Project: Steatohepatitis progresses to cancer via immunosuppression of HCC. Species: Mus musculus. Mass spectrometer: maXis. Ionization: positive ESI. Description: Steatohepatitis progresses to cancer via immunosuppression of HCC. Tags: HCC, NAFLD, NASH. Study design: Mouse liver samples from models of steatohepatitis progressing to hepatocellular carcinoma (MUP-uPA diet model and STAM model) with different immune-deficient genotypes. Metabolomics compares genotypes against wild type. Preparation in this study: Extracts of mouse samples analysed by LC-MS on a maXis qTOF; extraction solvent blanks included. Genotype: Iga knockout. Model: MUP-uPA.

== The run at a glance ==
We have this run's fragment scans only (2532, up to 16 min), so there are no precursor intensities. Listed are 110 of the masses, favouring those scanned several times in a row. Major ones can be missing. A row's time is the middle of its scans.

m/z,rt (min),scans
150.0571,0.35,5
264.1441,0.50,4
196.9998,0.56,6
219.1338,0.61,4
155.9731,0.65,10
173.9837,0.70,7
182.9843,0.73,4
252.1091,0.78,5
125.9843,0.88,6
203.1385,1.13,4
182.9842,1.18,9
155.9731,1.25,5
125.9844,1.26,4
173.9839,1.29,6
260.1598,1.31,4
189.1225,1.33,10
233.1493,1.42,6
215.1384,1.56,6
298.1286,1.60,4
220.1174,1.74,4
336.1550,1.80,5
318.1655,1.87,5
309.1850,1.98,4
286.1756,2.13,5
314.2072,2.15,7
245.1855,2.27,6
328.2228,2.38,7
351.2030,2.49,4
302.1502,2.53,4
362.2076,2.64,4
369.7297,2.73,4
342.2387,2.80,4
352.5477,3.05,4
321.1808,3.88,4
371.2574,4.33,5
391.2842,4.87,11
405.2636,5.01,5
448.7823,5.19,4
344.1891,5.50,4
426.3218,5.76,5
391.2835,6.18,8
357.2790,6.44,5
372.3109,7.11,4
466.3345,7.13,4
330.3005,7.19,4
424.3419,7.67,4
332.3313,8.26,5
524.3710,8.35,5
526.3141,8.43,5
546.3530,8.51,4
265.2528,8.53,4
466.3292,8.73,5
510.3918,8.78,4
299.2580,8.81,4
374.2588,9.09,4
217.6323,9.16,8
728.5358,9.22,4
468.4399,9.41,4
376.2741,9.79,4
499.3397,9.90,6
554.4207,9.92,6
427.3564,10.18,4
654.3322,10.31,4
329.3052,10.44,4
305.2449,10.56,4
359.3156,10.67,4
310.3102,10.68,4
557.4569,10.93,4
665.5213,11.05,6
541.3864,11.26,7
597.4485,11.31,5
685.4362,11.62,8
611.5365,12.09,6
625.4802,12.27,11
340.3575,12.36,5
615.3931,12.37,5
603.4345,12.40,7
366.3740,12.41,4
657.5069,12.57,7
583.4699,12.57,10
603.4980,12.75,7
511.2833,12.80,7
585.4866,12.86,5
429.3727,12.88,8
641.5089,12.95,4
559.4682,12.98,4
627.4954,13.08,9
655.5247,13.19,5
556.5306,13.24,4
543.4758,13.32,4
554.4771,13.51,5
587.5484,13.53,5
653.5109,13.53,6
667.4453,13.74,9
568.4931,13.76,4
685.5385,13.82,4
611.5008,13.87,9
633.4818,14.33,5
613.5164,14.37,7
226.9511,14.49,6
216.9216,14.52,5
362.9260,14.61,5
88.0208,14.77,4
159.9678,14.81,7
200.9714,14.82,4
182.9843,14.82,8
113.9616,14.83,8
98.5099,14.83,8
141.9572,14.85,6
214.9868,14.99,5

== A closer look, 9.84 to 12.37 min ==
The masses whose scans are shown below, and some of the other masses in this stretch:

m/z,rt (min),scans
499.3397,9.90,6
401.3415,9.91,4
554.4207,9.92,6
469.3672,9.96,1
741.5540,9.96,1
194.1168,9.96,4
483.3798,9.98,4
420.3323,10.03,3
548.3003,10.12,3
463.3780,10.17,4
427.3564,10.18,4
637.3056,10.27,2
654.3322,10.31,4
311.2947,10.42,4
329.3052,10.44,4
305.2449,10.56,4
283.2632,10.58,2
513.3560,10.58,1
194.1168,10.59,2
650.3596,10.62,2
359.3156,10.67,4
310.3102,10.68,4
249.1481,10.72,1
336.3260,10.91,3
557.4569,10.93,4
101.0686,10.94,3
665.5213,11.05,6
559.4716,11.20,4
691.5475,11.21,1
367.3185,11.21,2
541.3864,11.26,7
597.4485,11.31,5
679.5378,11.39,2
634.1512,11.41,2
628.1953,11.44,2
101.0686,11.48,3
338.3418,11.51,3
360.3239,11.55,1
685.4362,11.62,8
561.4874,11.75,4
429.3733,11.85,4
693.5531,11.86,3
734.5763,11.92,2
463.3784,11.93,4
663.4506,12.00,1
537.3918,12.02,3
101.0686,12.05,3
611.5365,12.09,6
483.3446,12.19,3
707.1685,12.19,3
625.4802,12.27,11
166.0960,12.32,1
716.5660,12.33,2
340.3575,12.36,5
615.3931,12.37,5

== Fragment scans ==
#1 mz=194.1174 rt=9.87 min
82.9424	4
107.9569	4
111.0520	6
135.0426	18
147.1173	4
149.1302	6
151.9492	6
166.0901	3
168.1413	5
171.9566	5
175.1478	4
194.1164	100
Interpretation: Best ion formula, uncertain: C11H16NO2+.

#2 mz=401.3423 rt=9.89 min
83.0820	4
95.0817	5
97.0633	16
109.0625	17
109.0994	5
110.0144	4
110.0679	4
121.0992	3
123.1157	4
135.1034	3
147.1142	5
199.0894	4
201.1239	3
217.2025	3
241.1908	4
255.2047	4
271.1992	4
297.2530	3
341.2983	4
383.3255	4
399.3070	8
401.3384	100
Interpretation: Best ion formula, uncertain: C27H45O2+.

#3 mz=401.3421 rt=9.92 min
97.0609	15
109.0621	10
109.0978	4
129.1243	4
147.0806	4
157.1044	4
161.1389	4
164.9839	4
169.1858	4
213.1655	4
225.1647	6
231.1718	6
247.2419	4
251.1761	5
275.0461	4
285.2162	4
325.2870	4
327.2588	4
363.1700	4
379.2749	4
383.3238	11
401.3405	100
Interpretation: Best ion formula, uncertain: C27H45O2+.

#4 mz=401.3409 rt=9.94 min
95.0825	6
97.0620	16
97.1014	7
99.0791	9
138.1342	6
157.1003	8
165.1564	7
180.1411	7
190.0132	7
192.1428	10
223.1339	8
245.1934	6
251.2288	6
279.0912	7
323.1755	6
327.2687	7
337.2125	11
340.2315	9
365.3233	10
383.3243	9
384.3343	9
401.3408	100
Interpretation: Best ion formula, uncertain: C27H45O2+.

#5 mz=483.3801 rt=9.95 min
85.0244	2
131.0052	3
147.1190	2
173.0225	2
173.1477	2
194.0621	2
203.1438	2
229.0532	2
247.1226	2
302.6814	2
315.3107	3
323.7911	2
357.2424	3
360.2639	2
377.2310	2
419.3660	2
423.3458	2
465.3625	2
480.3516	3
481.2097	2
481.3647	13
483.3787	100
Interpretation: Best ion formula, uncertain: C30H52NaO3+. A better scan would help confirm this.

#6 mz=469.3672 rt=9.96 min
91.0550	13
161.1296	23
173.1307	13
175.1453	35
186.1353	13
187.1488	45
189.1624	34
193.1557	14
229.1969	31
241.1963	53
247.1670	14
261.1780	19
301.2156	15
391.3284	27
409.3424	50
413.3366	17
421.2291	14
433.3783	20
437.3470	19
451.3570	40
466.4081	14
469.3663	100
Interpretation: Composition C31H49O3+; not identified further.

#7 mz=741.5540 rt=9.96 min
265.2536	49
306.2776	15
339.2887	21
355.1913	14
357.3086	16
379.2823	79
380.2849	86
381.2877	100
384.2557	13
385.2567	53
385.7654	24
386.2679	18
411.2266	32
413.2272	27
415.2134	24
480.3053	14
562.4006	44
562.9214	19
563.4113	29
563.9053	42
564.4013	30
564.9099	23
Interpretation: Candidate ion formulas, none certain: C41H78N2O7P+, score 0.09. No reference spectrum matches.

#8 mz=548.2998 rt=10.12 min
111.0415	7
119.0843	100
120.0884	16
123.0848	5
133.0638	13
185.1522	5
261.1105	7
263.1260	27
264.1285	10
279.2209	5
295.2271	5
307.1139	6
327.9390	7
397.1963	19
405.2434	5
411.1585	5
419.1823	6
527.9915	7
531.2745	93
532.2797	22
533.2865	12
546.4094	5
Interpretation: C33H42NO6+; most likely C33H38O6 as [M+NH4]+. No structure assigned. A better scan would help confirm this. Confidence 0.83.
Peak assignments:
- 119.0843 C9H11+
- 133.0638 C9H9O+
- 185.1522 C11H21O2+
- 261.1105 C15H17O4+
- 263.1260 C15H19O4+
- 295.2271 C18H31O3+
- 405.2434 C27H33O3+ loss of C6H9NO3
- 419.1823 C26H27O5+ loss of C7H15NO
- 531.2745 C33H39O6+ loss of NH3

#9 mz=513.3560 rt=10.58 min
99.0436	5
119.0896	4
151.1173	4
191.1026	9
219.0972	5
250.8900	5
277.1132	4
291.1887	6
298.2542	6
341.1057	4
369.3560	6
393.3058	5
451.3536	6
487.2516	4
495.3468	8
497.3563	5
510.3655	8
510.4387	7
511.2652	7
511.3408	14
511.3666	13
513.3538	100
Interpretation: Best ion formula, uncertain: C30H50NaO5+. A better scan would help confirm this.

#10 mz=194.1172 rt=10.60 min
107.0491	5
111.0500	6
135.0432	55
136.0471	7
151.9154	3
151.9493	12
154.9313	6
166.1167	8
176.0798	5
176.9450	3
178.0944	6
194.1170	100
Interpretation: Composition C11H16NO2+; not identified further. Confidence 0.99.
Peak assignments:
- 107.0491 C7H7O+ loss of C4H9NO
- 135.0432 C8H7O2+ loss of C3H9N
- 194.1170 C11H16NO2+ precursor

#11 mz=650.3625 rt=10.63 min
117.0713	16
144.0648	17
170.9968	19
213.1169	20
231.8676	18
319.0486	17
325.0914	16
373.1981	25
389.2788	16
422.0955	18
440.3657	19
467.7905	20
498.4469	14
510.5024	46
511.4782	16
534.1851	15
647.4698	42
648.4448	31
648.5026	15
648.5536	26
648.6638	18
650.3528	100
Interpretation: Low-mass fragments fit 144.0648 C6H10NO3+. No formula scored well. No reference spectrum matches.

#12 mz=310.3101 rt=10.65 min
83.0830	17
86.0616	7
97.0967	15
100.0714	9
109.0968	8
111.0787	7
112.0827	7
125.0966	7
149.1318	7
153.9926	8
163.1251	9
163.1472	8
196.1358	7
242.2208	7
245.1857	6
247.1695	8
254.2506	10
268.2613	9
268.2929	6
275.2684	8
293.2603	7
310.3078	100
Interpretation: Best ion formula, uncertain: C20H40NO+.

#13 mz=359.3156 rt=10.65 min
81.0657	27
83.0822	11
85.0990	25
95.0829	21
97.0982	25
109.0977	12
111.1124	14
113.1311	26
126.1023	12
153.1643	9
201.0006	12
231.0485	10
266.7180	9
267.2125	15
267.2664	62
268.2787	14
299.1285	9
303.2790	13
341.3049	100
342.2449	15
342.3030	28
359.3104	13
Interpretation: Probably MG 18:0, C21H42O4, as [M+H]+. Some main peaks are unassigned, so the spectrum may be mixed.

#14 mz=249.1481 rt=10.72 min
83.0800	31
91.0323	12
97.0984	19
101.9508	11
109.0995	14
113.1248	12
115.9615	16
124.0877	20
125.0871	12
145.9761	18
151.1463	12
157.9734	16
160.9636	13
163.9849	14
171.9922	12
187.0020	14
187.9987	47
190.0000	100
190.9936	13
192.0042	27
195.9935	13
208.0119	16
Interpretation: Best ion formula, uncertain: C15H21O3+. Some main peaks are unassigned, so the spectrum may be mixed.

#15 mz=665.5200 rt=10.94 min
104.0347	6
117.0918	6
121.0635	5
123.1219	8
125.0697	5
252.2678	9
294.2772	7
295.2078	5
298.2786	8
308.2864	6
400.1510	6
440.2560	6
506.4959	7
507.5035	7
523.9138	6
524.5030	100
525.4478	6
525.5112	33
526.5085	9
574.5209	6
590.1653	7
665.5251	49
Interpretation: C35H74N2O7P+; most likely C35H73N2O7P as [M+H]+. No structure assigned. Confidence 0.87. Class: Organic phosphoric acids and derivatives. A better scan would help confirm this.
Peak assignments:
- 104.0347 C3H6NO3+
- 117.0918 C6H13O2+
- 125.0697 C6H9N2O+
- 252.2678 C17H34N+
- 294.2772 C19H36NO+
- 524.5030 C33H66NO3+ loss of C2H8NO4P
- 665.5251 C35H74N2O7P+ precursor

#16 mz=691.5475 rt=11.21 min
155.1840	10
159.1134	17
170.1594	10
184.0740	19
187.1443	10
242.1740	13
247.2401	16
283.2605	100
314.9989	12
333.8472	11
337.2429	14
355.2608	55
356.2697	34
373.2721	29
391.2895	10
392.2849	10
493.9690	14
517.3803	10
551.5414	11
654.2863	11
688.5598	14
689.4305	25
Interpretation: Best ion formula, uncertain: C42H75O7+. A better scan would help confirm this.

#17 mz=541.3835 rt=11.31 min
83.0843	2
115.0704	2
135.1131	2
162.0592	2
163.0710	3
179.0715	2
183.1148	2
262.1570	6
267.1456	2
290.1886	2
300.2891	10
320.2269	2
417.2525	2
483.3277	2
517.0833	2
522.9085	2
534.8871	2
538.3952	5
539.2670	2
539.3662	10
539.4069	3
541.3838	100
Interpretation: Best ion formula, uncertain: C32H54NaO5+. Another ion of the same compound would help confirm this.

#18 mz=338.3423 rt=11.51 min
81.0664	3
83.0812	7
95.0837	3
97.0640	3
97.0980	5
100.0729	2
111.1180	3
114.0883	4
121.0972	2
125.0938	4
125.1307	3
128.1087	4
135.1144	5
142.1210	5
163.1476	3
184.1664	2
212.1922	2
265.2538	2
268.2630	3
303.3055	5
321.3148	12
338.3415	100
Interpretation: Probably FA 22:1 amide, C22H43NO, as [M+H]+.

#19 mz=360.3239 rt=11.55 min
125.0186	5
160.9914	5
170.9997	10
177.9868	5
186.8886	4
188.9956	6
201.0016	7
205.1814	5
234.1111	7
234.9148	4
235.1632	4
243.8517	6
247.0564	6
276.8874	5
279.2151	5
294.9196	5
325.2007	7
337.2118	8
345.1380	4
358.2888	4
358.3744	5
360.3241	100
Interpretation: Appears at about the same time as scan 18, and together they fit one molecule, C22H43NO, as [M+H]+ there and [M+Na]+ here. That would make the ion C22H43NNaO+.

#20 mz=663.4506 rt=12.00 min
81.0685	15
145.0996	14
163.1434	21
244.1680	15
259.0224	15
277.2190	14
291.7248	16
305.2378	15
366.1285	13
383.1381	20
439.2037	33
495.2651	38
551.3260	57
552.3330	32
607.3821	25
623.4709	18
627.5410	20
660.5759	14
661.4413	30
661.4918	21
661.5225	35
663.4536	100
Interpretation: Tentatively Tris(2,4-di-tert-butylphenyl)phosphate, CC(C)(C)c1ccc(OP(=O)(Oc2ccc(C(C)(C)C)cc2C(C)(C)C)Oc2ccc(C(C)(C)C)cc2C(C)(C)C)c(C(C)(C)C)c1 or a related isomer (C42H63O4P, [M+H]+).

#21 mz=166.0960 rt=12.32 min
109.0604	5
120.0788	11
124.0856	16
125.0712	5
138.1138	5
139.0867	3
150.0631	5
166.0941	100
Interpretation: Precursor loses C2H2O to 124.0856. Low-mass fragments fit 125.0712 C6H9N2O+. No formula scored well. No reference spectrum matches.

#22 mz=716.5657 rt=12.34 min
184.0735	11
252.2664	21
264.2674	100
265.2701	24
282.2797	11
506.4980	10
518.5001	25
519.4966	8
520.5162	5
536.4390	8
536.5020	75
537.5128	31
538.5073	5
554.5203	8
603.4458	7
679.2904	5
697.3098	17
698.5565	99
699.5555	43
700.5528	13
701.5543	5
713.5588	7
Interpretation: C40H78NO9+; most likely C40H77NO9 as [M+H]+. No structure assigned. Confidence 0.93. Class: Sphingolipids.
Peak assignments:
- 264.2674 C18H34N+
- 282.2797 C18H36NO+
- 536.5020 C34H66NO3+ loss of C6H12O6
- 603.4458 C33H63O9+ loss of C7H15N
- 698.5565 C40H76NO8+ loss of H2O

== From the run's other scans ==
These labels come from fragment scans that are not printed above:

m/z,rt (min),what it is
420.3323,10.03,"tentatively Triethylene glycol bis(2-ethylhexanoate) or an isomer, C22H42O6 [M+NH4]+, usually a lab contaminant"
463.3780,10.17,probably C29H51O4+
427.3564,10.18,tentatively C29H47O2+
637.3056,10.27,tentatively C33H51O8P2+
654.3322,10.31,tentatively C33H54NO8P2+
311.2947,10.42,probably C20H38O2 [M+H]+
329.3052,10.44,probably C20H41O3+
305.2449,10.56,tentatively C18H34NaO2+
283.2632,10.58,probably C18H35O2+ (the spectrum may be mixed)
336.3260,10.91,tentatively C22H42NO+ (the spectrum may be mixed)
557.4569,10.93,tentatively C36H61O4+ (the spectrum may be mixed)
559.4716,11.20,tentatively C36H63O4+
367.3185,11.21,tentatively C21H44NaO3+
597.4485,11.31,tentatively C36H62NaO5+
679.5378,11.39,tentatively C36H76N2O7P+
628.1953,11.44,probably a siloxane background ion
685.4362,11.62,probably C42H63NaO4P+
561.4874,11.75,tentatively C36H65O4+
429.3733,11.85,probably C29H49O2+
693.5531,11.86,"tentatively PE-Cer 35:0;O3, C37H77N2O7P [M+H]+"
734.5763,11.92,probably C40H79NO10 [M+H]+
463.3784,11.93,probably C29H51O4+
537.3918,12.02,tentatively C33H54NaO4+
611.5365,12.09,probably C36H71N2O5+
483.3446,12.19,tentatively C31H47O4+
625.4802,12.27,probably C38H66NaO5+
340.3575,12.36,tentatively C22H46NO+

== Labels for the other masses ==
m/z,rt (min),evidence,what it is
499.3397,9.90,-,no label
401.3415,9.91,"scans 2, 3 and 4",tentatively C27H45O2+
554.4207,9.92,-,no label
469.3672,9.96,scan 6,probably C31H49O3+
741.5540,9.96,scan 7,no label
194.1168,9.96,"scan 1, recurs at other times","tentatively C11H16NO2+ (perhaps background, or a peak's tail)"
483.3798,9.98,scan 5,tentatively C30H52NaO3+
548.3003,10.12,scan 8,probably C33H38O6 [M+NH4]+
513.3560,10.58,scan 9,tentatively C30H50NaO5+
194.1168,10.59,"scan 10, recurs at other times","C11H16NO2+ (perhaps background, or a peak's tail)"
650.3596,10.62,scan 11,no label
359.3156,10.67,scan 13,"likely MG 18:0, C21H42O4 [M+H]+ (the spectrum may be mixed)"
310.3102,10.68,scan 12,tentatively C20H40NO+
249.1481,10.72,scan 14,tentatively C15H21O3+ (the spectrum may be mixed)
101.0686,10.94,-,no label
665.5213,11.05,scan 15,probably C35H73N2O7P [M+H]+
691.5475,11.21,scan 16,tentatively C42H75O7+
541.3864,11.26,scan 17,tentatively C32H54NaO5+
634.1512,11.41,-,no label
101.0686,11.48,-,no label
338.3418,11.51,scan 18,"likely FA 22:1 amide, C22H43NO [M+H]+, usually a lab contaminant"
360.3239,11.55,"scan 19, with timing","probably [M+Na]+ of the molecule that gives 338.3418 (likely FA 22:1 amide), usually a lab contaminant"
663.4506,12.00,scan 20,"tentatively Tris(2,4-di-tert-butylphenyl)phosphate or an isomer, C42H63O4P [M+H]+, usually a lab contaminant"
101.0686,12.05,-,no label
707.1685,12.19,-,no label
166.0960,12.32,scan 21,no label
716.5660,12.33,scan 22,probably C40H77NO9 [M+H]+
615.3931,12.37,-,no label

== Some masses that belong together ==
- At 11.51 min, 2 masses probably come from one molecule, likely FA 22:1 amide (C22H43NO), usually a lab contaminant: 338.3418 [M+H]+ and 360.3239 [M+Na]+.